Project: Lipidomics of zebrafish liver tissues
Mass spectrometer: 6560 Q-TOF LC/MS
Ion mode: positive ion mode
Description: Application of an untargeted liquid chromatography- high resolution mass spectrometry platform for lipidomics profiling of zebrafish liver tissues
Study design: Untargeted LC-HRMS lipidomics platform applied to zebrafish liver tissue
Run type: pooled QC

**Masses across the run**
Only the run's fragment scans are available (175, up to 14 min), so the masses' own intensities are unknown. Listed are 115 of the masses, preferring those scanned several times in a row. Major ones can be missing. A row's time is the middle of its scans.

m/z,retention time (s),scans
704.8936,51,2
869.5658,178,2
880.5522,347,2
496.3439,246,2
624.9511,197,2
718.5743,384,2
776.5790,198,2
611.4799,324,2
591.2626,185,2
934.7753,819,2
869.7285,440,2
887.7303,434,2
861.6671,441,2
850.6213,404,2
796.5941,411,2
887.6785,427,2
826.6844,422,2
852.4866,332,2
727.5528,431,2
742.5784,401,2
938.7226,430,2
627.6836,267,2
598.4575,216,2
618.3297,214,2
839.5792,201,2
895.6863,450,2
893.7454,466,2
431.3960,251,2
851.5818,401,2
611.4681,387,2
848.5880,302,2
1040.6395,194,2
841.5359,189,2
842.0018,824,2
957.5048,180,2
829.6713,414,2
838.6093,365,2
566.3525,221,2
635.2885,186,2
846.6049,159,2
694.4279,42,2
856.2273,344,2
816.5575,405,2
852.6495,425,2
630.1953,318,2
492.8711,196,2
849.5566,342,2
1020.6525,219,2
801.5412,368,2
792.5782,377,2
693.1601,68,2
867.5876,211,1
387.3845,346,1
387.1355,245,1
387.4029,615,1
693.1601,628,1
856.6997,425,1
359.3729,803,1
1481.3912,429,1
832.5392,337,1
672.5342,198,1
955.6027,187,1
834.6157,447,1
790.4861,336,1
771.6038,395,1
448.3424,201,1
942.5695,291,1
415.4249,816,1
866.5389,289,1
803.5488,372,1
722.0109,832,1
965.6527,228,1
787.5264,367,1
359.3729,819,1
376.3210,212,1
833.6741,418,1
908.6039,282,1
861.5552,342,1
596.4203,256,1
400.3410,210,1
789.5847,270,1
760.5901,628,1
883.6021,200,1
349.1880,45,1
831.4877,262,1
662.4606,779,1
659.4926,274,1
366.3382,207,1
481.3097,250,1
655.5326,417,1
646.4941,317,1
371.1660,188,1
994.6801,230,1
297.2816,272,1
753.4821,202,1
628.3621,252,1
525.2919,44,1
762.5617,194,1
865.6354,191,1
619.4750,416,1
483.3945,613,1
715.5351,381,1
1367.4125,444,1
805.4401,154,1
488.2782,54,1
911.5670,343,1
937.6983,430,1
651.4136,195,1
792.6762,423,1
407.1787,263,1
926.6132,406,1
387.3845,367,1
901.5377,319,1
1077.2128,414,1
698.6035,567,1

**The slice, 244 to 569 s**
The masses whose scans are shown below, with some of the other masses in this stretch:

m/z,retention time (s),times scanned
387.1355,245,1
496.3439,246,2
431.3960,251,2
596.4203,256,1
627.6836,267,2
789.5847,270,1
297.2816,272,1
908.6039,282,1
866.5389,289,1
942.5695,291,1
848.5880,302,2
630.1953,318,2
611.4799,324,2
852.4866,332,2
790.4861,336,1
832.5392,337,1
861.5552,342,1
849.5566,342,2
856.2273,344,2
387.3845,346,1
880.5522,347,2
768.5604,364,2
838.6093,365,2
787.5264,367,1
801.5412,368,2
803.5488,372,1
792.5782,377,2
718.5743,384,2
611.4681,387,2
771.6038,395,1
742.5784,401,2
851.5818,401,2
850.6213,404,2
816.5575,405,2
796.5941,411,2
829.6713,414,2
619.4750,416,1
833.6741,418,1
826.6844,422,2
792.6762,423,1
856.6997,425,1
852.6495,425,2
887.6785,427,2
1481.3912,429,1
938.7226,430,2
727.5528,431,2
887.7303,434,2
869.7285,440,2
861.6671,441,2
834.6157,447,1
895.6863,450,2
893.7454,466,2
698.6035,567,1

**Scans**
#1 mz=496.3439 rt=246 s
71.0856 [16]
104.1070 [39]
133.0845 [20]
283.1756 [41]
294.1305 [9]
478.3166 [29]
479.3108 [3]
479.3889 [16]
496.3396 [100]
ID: Ion formula probably C24H51NO7P+.

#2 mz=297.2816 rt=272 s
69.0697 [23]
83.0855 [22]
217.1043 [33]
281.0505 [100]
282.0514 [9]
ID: Small ions: 83.0855 C6H11+, 69.0697 C5H9+.

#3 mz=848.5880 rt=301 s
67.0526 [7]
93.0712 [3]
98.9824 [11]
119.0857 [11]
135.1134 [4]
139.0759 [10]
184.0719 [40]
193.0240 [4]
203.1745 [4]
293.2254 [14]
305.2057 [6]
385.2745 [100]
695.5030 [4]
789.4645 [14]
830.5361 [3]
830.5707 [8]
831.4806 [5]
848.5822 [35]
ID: Probably PS O-42:7, C48H82NO9P, as [M+H]+. Confidence 0.81.

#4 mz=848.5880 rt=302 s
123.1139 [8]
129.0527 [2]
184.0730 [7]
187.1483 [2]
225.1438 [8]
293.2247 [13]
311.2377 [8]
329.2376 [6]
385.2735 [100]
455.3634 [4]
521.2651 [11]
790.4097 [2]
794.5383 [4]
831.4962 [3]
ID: Ion formula probably C48H83NO9P+. Confidence 0.77.

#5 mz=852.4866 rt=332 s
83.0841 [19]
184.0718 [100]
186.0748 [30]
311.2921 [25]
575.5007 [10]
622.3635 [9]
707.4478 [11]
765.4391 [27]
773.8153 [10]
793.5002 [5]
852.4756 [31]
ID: Ion formula probably C46H72NNaO10P+. Confidence 0.63.

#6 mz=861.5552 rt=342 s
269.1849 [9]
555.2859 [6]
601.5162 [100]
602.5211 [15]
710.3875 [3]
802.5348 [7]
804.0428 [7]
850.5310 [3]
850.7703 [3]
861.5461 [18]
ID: Ion C45H82O13P+, likely [M+H]+ of C45H81O13P; structure open. Confidence 0.82.

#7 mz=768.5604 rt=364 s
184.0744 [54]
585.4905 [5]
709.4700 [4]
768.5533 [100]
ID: Ion C43H79NO8P+, likely [M+H]+ of C43H78NO8P; structure open. Confidence 0.81. Likely class: Glycerophospholipids.

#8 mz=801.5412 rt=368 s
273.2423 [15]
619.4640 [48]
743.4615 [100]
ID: Ion formula probably C45H79NaO8P+. Another ion of the same compound would help confirm this. Confidence 0.51.

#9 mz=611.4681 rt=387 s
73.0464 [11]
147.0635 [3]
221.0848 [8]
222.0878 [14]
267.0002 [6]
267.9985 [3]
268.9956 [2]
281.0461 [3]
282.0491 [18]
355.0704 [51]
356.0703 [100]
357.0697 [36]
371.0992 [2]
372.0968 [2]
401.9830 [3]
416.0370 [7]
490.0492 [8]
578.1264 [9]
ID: Likely siloxane background ion. Confidence 0.95.

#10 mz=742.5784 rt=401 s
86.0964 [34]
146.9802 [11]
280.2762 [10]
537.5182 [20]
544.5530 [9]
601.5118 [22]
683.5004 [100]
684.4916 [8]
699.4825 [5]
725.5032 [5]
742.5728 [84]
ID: Neutral losses: C3H9N to 683.5004. Ion formula probably C40H82NNaO7P+. Confidence 0.64.

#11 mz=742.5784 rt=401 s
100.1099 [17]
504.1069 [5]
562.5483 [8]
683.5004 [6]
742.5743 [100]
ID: Neutral losses: C3H9N to 683.5004. The ion is C40H82NNaO7P+. Another ion of the same compound would help confirm this.

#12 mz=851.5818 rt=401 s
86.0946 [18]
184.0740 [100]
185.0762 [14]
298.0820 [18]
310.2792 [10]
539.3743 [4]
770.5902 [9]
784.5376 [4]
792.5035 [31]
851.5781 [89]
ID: Neutral losses: C3H9N to 792.5035. Ion formula probably C43H84N2O12P+. A better scan would help confirm this. Confidence 0.72.

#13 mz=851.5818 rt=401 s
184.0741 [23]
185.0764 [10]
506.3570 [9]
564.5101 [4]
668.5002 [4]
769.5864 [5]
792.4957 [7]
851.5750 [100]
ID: Ion C43H84N2O12P+, likely [M+NH4]+ of C43H80NO12P; structure open. Confidence 0.74.
Chance of each structure for C43H80NO12P [M+NH4]+:
- CCCCCCCCCCCCCCC(=O)OCC(COP(=O)([O-])OCC[N+](C)(C)C)OC(=O)CCCC=CCC1C(O)CC(O)OC1C=CC(O)CCCCC (12%)
- CCCCCCCCCCCCCCC(=O)OC(COC(=O)CCCC=CCC1C(O)CC(O)OC1C=CC(O)CCCCC)COP(=O)([O-])OCC[N+](C)(C)C (4%)
- CCCCCCCCCCCCCCC(=O)OC(COC(=O)CCCCC(=O)CC1C(O)CC(O)C1C=CC(O)CCCCC)COP(=O)([O-])OCC[N+](C)(C)C (3%)
- other (81%)

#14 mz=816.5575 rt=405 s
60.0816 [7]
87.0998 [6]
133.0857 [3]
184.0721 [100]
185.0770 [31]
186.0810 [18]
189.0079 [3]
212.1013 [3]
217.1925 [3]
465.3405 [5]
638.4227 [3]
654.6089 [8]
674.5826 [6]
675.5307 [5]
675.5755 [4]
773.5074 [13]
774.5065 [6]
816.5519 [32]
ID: Ion formula probably C47H79NO8P+. A better scan would help confirm this. Confidence 0.79.

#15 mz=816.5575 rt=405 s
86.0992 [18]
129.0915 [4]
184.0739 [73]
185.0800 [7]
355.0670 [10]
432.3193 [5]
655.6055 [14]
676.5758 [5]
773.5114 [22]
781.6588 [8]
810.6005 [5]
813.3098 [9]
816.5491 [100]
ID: Ion formula probably C47H79NO8P+. Confidence 0.81.

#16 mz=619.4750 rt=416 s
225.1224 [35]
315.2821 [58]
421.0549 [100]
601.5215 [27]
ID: Ion formula probably C36H68KO5+. Another ion of the same compound would help confirm this.

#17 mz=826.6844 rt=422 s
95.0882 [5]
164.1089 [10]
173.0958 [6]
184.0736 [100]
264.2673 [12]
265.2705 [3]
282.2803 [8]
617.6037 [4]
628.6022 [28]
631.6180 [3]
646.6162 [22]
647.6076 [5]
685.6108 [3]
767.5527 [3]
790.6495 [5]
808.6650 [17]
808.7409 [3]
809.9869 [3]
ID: Neutral losses: H2O to 808.6650, C6H12O6 to 646.6162.

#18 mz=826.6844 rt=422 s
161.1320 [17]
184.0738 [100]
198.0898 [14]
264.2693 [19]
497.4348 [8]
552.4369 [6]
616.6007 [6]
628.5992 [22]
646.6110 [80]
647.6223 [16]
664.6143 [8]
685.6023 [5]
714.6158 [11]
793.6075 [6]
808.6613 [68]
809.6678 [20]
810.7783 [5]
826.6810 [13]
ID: Neutral losses: C6H12O6 to 646.6110. Small ions: 161.1320 C12H17+.

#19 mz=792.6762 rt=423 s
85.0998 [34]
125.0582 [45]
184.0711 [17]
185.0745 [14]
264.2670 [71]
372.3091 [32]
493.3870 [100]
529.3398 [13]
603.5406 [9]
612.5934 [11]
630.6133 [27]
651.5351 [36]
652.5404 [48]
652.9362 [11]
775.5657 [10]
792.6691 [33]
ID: Neutral losses: C6H10O5 to 630.6133. Probably HexCer 42:2;O2, C48H91NO8, as [M+H-H2O]+. Confidence 0.77.

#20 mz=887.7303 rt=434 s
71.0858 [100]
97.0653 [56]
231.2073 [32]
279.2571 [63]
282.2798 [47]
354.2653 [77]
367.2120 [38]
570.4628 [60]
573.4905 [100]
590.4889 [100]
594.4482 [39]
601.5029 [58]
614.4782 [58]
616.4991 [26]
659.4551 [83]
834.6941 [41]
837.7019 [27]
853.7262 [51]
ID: Small ions: 97.0653 C6H9O+, 71.0858 C5H11+.

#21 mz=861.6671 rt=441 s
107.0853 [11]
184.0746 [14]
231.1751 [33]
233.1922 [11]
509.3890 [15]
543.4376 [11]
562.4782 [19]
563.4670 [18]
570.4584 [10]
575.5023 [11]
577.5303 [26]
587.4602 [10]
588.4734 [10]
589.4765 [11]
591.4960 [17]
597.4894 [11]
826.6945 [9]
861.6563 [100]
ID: Small ions: 107.0853 C8H11+.

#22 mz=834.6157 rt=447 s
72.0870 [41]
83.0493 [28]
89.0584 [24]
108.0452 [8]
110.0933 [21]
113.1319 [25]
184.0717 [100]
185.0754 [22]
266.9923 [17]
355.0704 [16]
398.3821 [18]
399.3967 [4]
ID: Small ions: 113.1319 C8H17+, 108.0452 C6H6NO+, 83.0493 C5H7O+.

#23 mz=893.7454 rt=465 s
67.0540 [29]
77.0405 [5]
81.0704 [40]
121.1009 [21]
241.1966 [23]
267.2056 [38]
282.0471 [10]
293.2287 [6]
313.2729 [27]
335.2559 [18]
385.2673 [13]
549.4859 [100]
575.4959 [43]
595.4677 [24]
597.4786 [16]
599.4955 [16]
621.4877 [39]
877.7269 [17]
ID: Small ions: 121.1009 C9H13+, 81.0704 C6H9+, 67.0540 C5H7+.

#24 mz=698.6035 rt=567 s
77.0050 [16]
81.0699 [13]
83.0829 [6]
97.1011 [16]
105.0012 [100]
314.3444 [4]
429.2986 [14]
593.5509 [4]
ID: Small ions: 97.1011 C7H13+, 81.0699 C6H9+.

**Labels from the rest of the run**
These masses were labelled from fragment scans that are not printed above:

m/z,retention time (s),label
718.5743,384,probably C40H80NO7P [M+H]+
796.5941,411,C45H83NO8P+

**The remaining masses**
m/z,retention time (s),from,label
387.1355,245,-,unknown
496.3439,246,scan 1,tentatively C24H51NO7P+
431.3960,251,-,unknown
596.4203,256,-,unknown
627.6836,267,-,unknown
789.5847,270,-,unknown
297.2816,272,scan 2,unknown
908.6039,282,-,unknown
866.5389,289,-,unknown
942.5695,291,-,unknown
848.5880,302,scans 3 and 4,"likely PS O-42:7, C48H82NO9P [M+H]+"
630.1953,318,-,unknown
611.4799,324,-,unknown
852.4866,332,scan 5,tentatively C46H72NNaO10P+
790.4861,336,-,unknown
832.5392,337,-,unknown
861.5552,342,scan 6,probably C45H81O13P [M+H]+
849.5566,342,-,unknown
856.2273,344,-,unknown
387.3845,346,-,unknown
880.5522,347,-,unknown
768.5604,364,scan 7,probably C43H78NO8P [M+H]+
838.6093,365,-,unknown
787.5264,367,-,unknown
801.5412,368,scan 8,tentatively C45H79NaO8P+
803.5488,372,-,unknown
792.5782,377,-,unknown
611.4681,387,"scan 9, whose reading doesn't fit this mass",unknown
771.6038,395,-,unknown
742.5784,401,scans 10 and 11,tentatively C40H82NNaO7P+
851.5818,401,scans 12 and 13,probably C43H80NO12P [M+NH4]+
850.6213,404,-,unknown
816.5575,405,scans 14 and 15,tentatively C47H79NO8P+
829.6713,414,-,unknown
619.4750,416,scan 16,tentatively C36H68KO5+
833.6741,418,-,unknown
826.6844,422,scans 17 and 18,unknown
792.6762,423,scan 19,"likely HexCer 42:2;O2, C48H91NO8 [M+H-H2O]+"
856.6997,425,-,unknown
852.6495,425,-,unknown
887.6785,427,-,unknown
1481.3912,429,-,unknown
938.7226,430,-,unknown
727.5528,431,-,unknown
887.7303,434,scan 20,unknown
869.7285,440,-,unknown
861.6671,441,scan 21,unknown
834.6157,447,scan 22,unknown
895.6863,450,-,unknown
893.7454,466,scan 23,unknown
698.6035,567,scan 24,unknown